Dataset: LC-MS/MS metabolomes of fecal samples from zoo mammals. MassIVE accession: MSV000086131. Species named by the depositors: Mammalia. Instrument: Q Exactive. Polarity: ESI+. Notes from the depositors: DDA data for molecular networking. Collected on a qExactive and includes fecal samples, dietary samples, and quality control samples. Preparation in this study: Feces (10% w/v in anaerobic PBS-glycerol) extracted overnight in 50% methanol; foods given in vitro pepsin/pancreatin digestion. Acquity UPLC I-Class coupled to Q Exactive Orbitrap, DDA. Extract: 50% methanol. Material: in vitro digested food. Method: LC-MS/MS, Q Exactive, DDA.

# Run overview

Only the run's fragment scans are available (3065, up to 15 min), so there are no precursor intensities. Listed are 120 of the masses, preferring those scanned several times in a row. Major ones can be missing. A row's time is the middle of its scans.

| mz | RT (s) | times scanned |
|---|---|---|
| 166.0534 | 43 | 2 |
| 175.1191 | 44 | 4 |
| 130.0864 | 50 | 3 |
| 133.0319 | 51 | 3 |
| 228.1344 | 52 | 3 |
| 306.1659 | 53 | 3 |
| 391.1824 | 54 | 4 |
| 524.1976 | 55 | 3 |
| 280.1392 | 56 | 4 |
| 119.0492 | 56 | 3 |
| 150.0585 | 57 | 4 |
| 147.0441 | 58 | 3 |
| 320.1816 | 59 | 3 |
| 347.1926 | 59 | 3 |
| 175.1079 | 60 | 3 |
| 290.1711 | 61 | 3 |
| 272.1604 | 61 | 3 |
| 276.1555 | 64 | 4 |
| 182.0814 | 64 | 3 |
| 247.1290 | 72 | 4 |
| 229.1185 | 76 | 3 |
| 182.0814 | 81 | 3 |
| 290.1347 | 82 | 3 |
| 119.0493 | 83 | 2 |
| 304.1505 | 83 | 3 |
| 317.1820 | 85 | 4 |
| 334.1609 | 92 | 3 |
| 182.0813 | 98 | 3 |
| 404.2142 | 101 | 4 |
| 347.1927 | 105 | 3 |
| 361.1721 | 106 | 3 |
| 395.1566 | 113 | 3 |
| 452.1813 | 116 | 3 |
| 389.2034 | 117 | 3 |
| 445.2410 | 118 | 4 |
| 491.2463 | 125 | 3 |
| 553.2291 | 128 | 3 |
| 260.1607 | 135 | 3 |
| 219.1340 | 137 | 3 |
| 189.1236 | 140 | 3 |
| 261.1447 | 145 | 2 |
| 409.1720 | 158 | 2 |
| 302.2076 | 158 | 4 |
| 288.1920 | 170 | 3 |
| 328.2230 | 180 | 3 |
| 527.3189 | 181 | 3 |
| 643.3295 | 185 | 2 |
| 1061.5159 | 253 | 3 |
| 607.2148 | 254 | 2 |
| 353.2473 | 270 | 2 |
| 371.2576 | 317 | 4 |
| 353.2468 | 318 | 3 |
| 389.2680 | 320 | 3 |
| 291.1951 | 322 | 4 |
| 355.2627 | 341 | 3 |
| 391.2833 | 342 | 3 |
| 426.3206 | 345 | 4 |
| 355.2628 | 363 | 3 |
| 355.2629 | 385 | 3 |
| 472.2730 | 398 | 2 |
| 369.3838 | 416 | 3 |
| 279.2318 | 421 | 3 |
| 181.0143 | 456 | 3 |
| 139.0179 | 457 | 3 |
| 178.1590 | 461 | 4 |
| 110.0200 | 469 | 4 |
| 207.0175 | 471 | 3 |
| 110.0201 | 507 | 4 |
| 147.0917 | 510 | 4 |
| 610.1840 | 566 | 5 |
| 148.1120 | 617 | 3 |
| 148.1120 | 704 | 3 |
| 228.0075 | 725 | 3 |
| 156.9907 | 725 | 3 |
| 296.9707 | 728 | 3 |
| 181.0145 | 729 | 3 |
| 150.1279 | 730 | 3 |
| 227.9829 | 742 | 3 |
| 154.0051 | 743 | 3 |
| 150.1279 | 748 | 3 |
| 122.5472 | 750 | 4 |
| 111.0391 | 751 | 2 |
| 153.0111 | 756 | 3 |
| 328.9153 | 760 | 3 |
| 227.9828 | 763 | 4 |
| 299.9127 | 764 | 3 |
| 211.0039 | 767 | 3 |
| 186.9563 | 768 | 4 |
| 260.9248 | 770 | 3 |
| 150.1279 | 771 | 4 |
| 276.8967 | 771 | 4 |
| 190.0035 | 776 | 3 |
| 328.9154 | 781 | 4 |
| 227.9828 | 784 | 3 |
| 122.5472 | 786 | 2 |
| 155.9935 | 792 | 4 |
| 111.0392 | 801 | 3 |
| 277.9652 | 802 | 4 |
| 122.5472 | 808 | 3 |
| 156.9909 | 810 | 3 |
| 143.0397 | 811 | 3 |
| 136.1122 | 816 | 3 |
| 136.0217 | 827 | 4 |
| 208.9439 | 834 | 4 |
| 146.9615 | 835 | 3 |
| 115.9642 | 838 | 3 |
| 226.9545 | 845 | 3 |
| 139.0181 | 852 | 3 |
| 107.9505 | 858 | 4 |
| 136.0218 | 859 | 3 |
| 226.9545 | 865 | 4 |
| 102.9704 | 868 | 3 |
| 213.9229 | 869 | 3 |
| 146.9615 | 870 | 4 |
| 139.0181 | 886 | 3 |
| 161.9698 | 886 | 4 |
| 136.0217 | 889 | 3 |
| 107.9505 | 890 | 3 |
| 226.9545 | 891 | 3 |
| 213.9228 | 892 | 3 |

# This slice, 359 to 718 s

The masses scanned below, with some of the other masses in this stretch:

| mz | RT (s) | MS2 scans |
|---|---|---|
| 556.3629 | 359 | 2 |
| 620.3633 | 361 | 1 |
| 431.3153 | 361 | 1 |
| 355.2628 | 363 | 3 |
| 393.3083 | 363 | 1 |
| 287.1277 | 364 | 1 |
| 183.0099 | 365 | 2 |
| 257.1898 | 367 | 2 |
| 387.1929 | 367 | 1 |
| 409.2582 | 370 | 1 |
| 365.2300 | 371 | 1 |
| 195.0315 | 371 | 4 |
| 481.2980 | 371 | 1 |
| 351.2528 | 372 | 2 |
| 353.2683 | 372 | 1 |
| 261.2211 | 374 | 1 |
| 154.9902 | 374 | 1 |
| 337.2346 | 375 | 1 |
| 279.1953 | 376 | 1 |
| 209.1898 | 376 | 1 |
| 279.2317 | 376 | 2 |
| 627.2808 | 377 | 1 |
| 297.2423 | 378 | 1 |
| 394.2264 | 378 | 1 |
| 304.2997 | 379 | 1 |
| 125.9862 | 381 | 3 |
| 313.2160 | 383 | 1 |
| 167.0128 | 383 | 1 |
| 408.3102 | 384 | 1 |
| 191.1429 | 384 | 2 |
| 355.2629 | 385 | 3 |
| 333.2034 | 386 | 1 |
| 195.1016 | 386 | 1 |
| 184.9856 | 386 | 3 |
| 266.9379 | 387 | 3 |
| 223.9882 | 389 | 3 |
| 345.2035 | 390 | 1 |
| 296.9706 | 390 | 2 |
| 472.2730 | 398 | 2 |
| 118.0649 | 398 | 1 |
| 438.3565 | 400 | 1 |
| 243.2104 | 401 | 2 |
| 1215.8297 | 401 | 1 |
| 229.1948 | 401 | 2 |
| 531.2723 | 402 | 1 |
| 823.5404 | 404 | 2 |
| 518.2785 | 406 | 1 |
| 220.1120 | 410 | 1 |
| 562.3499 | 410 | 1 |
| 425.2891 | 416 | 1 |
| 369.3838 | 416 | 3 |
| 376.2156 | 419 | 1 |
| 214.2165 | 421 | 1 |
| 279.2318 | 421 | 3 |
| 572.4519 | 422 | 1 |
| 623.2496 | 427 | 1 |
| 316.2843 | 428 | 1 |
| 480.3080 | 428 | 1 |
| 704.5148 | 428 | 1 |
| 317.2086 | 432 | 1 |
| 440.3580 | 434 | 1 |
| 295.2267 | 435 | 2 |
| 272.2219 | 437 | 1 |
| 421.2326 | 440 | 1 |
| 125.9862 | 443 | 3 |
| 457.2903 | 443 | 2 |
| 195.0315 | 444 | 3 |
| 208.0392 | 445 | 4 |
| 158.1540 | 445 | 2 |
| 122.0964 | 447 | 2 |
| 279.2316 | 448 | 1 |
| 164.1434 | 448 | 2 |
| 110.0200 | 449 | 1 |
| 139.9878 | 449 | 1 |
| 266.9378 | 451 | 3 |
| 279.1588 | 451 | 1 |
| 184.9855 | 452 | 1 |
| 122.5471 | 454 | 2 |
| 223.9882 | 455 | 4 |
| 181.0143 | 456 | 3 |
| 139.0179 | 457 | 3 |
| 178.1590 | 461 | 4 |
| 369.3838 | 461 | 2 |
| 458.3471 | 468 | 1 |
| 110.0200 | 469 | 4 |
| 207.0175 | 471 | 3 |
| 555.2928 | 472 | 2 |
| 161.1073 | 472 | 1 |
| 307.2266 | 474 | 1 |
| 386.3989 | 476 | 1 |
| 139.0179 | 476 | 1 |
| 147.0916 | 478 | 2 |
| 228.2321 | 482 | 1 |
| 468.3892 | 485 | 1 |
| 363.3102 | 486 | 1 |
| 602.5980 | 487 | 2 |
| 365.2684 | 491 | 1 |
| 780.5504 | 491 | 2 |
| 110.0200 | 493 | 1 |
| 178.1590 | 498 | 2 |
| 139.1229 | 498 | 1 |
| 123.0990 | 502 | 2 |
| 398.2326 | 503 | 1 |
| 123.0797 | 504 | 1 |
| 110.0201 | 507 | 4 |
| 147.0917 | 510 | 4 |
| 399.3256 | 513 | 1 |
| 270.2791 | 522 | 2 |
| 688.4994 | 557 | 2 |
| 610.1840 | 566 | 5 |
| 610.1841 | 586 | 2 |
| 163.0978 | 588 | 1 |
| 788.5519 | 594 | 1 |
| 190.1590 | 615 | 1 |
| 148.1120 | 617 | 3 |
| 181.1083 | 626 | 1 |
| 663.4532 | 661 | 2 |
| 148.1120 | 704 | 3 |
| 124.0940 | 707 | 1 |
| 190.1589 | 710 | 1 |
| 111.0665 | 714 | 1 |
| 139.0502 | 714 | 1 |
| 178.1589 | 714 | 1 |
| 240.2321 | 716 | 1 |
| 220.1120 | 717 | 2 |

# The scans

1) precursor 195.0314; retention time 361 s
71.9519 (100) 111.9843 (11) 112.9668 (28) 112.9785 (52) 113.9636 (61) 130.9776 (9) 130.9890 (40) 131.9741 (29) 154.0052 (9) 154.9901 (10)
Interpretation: Likely inorganic or metal-containing ion.

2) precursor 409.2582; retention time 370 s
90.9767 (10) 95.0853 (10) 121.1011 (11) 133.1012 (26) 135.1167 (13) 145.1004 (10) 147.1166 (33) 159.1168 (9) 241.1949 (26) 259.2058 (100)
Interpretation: Likely formula C23H36O6 ([M+H]+, ion C23H37O6+).
Annotated peaks: 95.0853: C7H11+; 121.1011: C9H13+; 133.1012: C10H13+; 135.1167: C10H15+; 145.1004: C11H13+; 147.1166: C11H15+; 159.1168: C12H15+; 241.1949: C18H25+ (loss of C5H12O6); 259.2058: C18H27O+ (loss of C5H10O5)

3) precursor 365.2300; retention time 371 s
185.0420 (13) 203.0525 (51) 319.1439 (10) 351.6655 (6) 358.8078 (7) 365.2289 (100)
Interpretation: Ion formula probably C19H34NaO5+. This ion alone may not settle the call.

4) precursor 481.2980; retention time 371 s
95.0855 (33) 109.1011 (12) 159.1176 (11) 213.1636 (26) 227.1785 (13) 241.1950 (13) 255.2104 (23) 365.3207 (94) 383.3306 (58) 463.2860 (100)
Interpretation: Likely formula C27H48O7S ([M+H-2H2O]+, ion C27H45O5S+). Class: Steroids and steroid derivatives.
Ranked candidates for C27H48O7S [M+H-2H2O]+: 0.10 CC(CCCC(C)C1CCC2C3C(O)CC4CC(O)CCC4(C)C3CC(O)C12C)COS(=O)(=O)O (in silico); 0.90 not listed
Annotated peaks: 95.0855: C7H11+; 109.1011: C8H13+; 159.1176: C12H15+; 213.1636: C16H21+; 227.1785: C17H23+; 241.1950: C18H25+; 255.2104: C19H27+; 383.3306: C27H43O+ (loss of H2O4S); 463.2860: C27H43O4S+ (loss of H2O)

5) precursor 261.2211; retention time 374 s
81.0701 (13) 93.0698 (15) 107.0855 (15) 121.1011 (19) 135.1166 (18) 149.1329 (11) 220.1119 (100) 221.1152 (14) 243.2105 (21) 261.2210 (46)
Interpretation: Composition C18H29O+; not identified further.
Annotated peaks: 81.0701: C6H9+ (loss of C12H20O); 93.0698: C7H9+ (loss of C11H20O); 107.0855: C8H11+ (loss of C10H18O); 121.1011: C9H13+ (loss of C9H16O); 135.1166: C10H15+ (loss of C8H14O); 149.1329: C11H17+ (loss of C7H12O); 243.2105: C18H27+ (loss of H2O); 261.2210: C18H29O+ precursor

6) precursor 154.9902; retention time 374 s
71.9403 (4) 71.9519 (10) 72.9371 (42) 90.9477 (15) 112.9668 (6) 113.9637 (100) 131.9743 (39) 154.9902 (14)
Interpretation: Likely inorganic or metal-containing ion.

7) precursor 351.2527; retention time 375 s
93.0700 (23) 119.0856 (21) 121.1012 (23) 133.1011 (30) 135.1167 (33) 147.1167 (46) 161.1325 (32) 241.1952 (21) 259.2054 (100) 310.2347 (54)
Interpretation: Likely formula C21H34O4 ([M+H]+, ion C21H35O4+).
Annotated peaks: 93.0700: C7H9+; 119.0856: C9H11+; 121.1012: C9H13+; 133.1011: C10H13+; 135.1167: C10H15+; 147.1167: C11H15+; 161.1325: C12H17+ (loss of C9H18O4); 241.1952: C18H25+; 259.2054: C18H27O+ (loss of C3H8O3)

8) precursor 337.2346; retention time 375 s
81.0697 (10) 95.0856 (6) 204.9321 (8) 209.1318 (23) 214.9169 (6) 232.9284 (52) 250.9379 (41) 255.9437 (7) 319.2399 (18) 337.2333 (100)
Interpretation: Ion formula probably C18H34NaO4+. The call may need more than this one scan. Much of the strong signal is not assigned to this ion.

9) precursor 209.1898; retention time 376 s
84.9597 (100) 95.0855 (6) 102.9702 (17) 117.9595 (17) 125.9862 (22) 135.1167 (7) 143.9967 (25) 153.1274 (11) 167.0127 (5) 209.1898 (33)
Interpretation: Ion formula probably C14H25O+. Much of the strong signal is not assigned to this ion.

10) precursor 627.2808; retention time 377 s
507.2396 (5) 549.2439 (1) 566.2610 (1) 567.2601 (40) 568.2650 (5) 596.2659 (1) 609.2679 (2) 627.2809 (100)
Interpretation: Likely formula C35H38N4O7 ([M+H]+, ion C35H39N4O7+). Class: Tetrapyrroles and derivatives.
Ranked candidates for C35H38N4O7 [M+H]+: 0.42 CCC1c2cc3[nH]c4c(c3C)C(=O)C(O)(C(=O)OC)c4c3nc(cc4[nH]c(cc(n2)C1C)c(C(C)=O)c4C)C(C)C3CCC(=O)O; 0.58 not listed
Annotated peaks: 567.2601: C33H35N4O5+ (loss of C2H4O2); 627.2809: C35H39N4O7+ precursor

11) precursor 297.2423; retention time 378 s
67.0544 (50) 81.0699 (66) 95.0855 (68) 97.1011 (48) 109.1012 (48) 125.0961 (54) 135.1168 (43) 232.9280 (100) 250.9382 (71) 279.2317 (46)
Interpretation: Composition C18H33O3+; not identified further.
Annotated peaks: 67.0544: C5H7+; 81.0699: C6H9+; 95.0855: C7H11+; 97.1011: C7H13+; 109.1012: C8H13+ (loss of C10H20O3); 125.0961: C8H13O+ (loss of C10H20O2); 135.1168: C10H15+ (loss of C8H18O3); 279.2317: C18H31O2+ (loss of H2O)

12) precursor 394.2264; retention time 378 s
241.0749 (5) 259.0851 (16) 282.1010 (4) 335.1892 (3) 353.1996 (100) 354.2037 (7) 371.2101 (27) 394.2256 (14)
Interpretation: Candidate ion formulas, none certain: C18H36NO6S+ 0.12.

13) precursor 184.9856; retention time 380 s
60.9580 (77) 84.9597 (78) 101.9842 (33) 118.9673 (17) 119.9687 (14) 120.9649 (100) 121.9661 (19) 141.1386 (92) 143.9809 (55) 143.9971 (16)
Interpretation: Likely inorganic or metal-containing ion.

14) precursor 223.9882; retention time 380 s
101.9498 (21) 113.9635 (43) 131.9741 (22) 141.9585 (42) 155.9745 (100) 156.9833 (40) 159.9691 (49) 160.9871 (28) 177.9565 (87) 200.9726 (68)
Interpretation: Likely inorganic or metal-containing ion.

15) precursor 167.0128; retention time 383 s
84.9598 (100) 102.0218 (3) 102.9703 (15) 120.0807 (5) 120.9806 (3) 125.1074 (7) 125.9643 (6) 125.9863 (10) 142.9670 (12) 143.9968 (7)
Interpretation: Likely inorganic or metal-containing ion.

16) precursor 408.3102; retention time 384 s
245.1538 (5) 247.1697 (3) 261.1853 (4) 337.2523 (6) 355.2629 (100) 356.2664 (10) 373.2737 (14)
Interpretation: [M+NH4]+ of C24H38O4; a weak lead is 7alpha-hydroxy-3-oxo-5beta-cholan-24-oate, CC(CCC(=O)O)C1CCC2C3C(O)CC4CC(=O)CCC4(C)C3CCC12C or something close to it.
Annotated peaks: 337.2523: C24H33O+; 355.2629: C24H35O2+ (loss of 2 H2O + NH3); 373.2737: C24H37O3+ (loss of H2O + NH3)

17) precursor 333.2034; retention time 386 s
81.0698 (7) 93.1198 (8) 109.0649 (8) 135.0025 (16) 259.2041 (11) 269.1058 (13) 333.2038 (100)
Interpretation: Ion formula probably C18H30NaO4+. This ion alone may not settle the call.

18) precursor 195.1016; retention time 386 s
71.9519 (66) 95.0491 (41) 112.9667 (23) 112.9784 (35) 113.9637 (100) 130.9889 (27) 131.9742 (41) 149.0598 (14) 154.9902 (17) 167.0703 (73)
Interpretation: Composition C11H15O3+; not identified further. Much of the strong signal is not assigned to this ion.

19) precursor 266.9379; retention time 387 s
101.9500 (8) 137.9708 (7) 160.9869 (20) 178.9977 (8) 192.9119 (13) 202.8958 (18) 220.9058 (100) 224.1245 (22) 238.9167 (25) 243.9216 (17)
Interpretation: Likely inorganic or metal-containing ion.

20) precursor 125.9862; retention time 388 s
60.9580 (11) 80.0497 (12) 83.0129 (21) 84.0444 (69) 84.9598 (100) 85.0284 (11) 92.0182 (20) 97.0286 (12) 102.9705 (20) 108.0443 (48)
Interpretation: Likely inorganic or metal-containing ion. This scan alone may not settle the call.

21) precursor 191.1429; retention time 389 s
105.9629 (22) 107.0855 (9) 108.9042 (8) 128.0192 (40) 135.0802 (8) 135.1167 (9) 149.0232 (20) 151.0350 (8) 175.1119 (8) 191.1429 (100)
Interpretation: Likely formula C13H18O ([M+H]+, ion C13H19O+).

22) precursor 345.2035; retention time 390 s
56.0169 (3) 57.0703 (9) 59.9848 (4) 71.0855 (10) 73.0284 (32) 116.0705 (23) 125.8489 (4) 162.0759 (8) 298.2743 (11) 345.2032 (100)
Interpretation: Ion formula probably C19H30NaO4+.
Ranked candidates for C19H30O4 [M+Na]+: 0.15 8-Gingerol, CCCCCCCC(O)CC(=O)CCc1ccc(O)c(OC)c1; 0.85 not listed
Annotated peaks: 57.0703: C4H9+; 71.0855: C5H11+; 73.0284: C3H5O2+; 345.2032: C19H30NaO4+ precursor

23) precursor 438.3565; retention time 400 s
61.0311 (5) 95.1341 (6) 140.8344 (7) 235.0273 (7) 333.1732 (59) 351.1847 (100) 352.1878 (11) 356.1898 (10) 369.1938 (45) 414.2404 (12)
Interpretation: Ion formula probably C24H49NNaO4+. This ion alone may not settle the call. Much of the strong signal is not assigned to this ion.

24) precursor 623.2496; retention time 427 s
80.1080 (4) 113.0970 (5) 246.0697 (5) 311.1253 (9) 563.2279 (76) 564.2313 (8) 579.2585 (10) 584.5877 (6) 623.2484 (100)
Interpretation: Neutral losses: CO2 to 579.2585, C2H4O2 to 563.2279.

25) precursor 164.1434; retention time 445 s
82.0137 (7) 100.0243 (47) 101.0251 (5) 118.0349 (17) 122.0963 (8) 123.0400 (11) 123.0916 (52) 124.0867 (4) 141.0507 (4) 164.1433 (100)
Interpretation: Ion formula probably C11H18N+. The call may need more than this one scan. Much of the strong signal is not assigned to this ion.

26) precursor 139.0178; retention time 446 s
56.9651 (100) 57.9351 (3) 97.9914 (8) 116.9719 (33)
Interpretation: Likely inorganic or metal-containing ion.

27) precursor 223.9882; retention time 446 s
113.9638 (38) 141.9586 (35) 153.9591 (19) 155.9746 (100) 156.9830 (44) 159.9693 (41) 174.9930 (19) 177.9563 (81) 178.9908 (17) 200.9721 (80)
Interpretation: Likely inorganic or metal-containing ion.

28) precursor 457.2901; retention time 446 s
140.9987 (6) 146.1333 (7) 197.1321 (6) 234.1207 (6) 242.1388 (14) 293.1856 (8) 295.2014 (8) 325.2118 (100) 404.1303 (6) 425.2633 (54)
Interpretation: Ion formula probably C23H41N2O7+. This ion alone may not settle the call.
Annotated peaks: 197.1321: C15H17+; 242.1388: C12H20NO4+; 293.1856: C16H25N2O3+ (loss of C7H16O4); 295.2014: C16H27N2O3+ (loss of C7H14O4); 325.2118: C17H29N2O4+ (loss of C6H12O3); 425.2633: C22H37N2O6+ (loss of CH4O)

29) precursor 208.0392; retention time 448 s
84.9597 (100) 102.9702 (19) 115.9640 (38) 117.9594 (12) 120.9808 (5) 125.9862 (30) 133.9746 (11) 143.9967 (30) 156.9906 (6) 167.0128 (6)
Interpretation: Likely calcium adduct ion: CaC7H10N3O2+.

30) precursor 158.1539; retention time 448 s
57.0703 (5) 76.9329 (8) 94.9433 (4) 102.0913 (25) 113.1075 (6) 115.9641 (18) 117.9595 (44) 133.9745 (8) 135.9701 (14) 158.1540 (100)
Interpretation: Ion formula probably C9H20NO+. The call may need more than this one scan.

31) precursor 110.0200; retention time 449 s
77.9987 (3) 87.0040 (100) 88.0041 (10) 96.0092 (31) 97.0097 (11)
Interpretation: Likely inorganic or metal-containing ion. This scan alone may not settle the call.

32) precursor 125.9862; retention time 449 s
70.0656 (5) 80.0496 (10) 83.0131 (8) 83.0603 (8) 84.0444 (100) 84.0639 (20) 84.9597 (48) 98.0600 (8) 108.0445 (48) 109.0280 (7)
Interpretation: Likely inorganic or metal-containing ion. This scan alone may not settle the call.

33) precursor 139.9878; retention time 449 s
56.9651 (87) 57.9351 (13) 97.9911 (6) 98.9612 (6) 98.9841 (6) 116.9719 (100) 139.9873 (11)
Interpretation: Likely inorganic or metal-containing ion.

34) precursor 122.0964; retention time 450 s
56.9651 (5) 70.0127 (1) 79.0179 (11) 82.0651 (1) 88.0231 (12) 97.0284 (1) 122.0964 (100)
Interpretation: Ion formula probably C8H12N+. The call may need more than this one scan.

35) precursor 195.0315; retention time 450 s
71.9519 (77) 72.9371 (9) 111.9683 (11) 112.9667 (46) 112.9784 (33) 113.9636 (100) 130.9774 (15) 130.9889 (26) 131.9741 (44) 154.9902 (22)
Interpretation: Likely inorganic or metal-containing ion.

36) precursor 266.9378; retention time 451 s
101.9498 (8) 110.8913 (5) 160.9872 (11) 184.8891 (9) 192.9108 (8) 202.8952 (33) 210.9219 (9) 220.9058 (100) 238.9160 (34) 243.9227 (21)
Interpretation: Likely inorganic or metal-containing ion.

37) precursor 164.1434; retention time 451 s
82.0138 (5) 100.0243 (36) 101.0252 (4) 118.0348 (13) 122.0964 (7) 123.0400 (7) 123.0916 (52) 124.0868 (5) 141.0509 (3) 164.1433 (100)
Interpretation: Ion formula probably C11H18N+. The call may need more than this one scan. Much of the strong signal is not assigned to this ion.

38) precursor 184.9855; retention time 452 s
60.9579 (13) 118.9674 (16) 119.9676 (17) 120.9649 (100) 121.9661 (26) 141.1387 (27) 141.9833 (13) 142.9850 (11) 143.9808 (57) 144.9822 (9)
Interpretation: Likely inorganic or metal-containing ion.

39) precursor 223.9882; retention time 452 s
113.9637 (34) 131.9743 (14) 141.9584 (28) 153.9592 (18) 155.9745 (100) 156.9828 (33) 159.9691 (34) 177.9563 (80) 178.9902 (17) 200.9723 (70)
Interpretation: Likely inorganic or metal-containing ion.

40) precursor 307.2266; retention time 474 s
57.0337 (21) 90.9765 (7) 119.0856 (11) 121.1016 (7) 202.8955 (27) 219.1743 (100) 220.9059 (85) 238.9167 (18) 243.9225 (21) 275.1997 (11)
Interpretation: Ion formula probably C19H31O3+. Much of the strong signal is not assigned to this ion.

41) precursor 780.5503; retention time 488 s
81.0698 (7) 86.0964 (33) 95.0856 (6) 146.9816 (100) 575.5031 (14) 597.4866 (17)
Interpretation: Likely formula C42H80NO8P ([M+Na]+, ion C42H80NNaO8P+).
Annotated peaks: 81.0698: C6H9+; 86.0964: C5H12N+; 95.0856: C7H11+; 146.9816: C2H5NaO4P+

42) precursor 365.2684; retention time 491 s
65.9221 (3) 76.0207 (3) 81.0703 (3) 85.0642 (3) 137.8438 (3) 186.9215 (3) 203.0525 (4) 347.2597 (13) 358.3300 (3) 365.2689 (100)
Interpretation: Ion formula probably C22H37O4+.

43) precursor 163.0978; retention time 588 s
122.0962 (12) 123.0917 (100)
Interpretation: Likely formula C8H10N4 ([M+H]+, ion C8H11N4+).
Ranked candidates for C8H10N4 [M+H]+: 0.12 5-(5-amino-1H-pyrrol-2-yl)-1H-pyrrol-2-amine, Nc1ccc(-c2ccc(N)[nH]2)[nH]1; 0.05 C(#CC1NC=CN1)C1NC=CN1; 0.04 Benzene-1,3-dicarboximidamide, N=C(N)c1cccc(C(=N)N)c1; 0.79 not listed
Annotated peaks: 123.0917: C7H11N2+ (loss of CN2)

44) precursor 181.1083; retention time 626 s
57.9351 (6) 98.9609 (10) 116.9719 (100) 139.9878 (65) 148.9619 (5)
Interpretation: Ion formula probably C8H13N4O+. This ion alone may not settle the call. Much of the strong signal is not assigned to this ion.

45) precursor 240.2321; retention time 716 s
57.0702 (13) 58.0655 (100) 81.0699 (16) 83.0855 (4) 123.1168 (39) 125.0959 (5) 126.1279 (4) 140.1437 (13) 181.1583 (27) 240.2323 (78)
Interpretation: Composition C15H30NO+; not identified further.
Annotated peaks: 57.0702: C4H9+ (loss of C11H21NO); 58.0655: C3H8N+ (loss of C12H22O); 81.0699: C6H9+ (loss of C9H21NO); 123.1168: C9H15+ (loss of C6H15NO); 125.0959: C8H13O+ (loss of C7H17N); 126.1279: C8H16N+ (loss of C7H14O); 140.1437: C9H18N+ (loss of C6H12O); 181.1583: C12H21O+ (loss of C3H9N); 240.2323: C15H30NO+ precursor

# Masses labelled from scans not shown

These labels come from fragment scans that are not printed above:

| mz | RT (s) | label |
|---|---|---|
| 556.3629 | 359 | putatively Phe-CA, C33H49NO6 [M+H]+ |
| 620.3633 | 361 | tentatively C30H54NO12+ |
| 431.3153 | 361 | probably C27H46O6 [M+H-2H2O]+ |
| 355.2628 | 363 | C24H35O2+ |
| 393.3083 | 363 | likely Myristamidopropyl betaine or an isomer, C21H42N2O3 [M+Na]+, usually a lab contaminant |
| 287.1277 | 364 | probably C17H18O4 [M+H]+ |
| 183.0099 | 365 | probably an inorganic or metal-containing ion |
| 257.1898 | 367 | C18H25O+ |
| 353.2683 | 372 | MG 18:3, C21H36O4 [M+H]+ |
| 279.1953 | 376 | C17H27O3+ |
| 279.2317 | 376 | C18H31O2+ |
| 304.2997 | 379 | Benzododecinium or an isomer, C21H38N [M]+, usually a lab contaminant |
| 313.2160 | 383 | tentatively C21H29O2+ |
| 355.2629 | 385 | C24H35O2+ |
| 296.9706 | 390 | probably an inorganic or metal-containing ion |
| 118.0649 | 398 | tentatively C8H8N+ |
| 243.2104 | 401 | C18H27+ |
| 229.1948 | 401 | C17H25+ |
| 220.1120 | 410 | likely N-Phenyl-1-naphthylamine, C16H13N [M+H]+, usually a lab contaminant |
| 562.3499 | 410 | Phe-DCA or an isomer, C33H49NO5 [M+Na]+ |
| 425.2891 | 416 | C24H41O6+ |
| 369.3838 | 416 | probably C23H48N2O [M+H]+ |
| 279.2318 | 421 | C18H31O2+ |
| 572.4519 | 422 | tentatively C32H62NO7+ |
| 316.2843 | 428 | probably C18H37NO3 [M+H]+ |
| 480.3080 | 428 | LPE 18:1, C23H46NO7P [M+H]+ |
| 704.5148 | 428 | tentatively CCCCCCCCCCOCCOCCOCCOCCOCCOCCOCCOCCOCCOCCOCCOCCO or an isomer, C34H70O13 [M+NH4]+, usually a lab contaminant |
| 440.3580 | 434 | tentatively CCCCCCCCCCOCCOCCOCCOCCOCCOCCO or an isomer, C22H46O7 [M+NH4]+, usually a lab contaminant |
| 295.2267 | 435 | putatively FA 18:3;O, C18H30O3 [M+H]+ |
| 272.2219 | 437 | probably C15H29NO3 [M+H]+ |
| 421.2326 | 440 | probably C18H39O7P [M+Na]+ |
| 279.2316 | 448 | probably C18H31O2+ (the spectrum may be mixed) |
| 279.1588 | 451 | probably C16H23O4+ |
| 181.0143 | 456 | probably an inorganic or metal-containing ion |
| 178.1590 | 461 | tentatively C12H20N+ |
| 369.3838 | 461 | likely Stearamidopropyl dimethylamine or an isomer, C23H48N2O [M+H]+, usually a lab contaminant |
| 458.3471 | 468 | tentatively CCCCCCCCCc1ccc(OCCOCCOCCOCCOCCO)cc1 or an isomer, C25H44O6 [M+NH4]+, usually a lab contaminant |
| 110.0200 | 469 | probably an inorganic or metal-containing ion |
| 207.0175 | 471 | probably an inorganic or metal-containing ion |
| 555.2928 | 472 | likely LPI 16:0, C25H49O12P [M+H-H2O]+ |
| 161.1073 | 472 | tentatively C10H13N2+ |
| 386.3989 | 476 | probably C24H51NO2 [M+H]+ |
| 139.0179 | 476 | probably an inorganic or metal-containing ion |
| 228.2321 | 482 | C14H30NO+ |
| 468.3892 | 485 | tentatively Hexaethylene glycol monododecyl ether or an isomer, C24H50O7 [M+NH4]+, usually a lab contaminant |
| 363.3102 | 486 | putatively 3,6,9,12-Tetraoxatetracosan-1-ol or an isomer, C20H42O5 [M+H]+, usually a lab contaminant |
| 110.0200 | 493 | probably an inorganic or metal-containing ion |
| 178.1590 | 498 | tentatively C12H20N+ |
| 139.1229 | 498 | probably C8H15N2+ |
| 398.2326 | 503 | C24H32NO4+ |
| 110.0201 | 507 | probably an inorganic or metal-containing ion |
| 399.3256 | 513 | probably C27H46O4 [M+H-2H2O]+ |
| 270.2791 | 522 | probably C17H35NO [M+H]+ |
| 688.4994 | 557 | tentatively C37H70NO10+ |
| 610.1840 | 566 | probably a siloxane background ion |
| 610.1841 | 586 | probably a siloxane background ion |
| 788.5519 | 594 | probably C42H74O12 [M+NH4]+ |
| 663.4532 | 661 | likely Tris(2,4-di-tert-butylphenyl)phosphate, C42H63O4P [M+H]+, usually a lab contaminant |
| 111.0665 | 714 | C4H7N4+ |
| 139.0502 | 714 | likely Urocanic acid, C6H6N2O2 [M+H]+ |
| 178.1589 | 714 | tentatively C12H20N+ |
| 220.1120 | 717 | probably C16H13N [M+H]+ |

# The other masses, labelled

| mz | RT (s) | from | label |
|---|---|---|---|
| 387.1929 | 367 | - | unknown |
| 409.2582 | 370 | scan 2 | probably C23H36O6 [M+H]+ |
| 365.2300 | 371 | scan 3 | tentatively C19H34NaO5+ |
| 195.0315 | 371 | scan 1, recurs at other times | probably an inorganic or metal-containing ion (perhaps background, or a peak's tail) |
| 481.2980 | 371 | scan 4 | probably C27H48O7S [M+H-2H2O]+ |
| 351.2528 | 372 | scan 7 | probably C21H34O4 [M+H]+ |
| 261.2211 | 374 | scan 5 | C18H29O+ |
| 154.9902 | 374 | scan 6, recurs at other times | probably an inorganic or metal-containing ion (perhaps background, or a peak's tail) |
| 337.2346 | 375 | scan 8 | tentatively C18H34NaO4+ (the spectrum may be mixed) |
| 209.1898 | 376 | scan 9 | tentatively C14H25O+ (the spectrum may be mixed) |
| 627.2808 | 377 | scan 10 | probably C35H38N4O7 [M+H]+ |
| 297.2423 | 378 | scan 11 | C18H33O3+ |
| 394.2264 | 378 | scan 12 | unknown |
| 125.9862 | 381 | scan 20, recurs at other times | probably an inorganic or metal-containing ion (perhaps background, or a peak's tail) |
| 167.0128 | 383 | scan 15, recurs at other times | probably an inorganic or metal-containing ion (perhaps background, or a peak's tail) |
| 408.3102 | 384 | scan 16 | tentatively 7alpha-hydroxy-3-oxo-5beta-cholan-24-oate or an isomer, C24H38O4 [M+NH4]+ |
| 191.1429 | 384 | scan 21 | probably C13H18O [M+H]+ |
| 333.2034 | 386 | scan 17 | tentatively C18H30NaO4+ |
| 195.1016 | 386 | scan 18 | probably C11H15O3+ (the spectrum may be mixed) |
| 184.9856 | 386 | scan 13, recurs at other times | probably an inorganic or metal-containing ion (perhaps background, or a peak's tail) |
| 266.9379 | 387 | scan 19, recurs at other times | probably an inorganic or metal-containing ion (perhaps background, or a peak's tail) |
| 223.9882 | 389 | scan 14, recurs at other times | probably an inorganic or metal-containing ion (perhaps background, or a peak's tail) |
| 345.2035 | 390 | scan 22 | tentatively C19H30NaO4+ |
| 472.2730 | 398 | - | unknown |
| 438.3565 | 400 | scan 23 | tentatively C24H49NNaO4+ (the spectrum may be mixed) |
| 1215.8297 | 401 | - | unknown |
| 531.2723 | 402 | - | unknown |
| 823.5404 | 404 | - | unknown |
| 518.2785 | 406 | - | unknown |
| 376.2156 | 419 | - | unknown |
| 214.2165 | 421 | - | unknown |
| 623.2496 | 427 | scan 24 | unknown |
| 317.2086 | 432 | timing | probably [M+Na]+ of the molecule that gives 295.2267 (putatively FA 18:3;O) |
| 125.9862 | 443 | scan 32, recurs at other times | probably an inorganic or metal-containing ion (perhaps background, or a peak's tail) |
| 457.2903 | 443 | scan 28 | tentatively C23H41N2O7+ |
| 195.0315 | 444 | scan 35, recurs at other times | probably an inorganic or metal-containing ion (perhaps background, or a peak's tail) |
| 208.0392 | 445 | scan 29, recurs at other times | probably a calcium adduct ion (perhaps background, or a peak's tail) |
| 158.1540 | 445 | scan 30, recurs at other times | tentatively C9H20NO+ (perhaps background, or a peak's tail) |
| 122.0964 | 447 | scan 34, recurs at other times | tentatively C8H12N+ (perhaps background, or a peak's tail) |
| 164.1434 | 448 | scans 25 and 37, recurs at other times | tentatively C11H18N+ (the spectrum may be mixed) (perhaps background, or a peak's tail) |
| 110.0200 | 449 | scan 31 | probably an inorganic or metal-containing ion |
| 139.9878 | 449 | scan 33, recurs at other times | probably an inorganic or metal-containing ion (perhaps background, or a peak's tail) |
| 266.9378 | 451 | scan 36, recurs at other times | probably an inorganic or metal-containing ion (perhaps background, or a peak's tail) |
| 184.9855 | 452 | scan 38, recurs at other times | probably an inorganic or metal-containing ion (perhaps background, or a peak's tail) |
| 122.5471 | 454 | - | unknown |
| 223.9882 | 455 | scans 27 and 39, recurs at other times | probably an inorganic or metal-containing ion (perhaps background, or a peak's tail) |
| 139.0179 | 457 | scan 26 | probably an inorganic or metal-containing ion |
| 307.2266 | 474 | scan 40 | tentatively C19H31O3+ (the spectrum may be mixed) |
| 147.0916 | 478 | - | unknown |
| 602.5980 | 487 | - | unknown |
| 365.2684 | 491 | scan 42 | tentatively C22H37O4+ |
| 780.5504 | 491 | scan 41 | probably C42H80NO8P [M+Na]+ |
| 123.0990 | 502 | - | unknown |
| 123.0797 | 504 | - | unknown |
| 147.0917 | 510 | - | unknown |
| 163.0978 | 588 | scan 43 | probably C8H10N4 [M+H]+ |
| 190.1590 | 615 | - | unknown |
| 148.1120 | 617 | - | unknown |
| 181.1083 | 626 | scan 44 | tentatively C8H13N4O+ (the spectrum may be mixed) |
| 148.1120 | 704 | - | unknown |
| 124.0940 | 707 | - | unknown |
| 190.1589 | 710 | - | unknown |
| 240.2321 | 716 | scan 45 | C15H30NO+ |

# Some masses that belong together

- At 435 s, 2 masses probably come from one molecule, putatively FA 18:3;O (C18H30O3): 295.2267 [M+H]+ and 317.2086 [M+Na]+.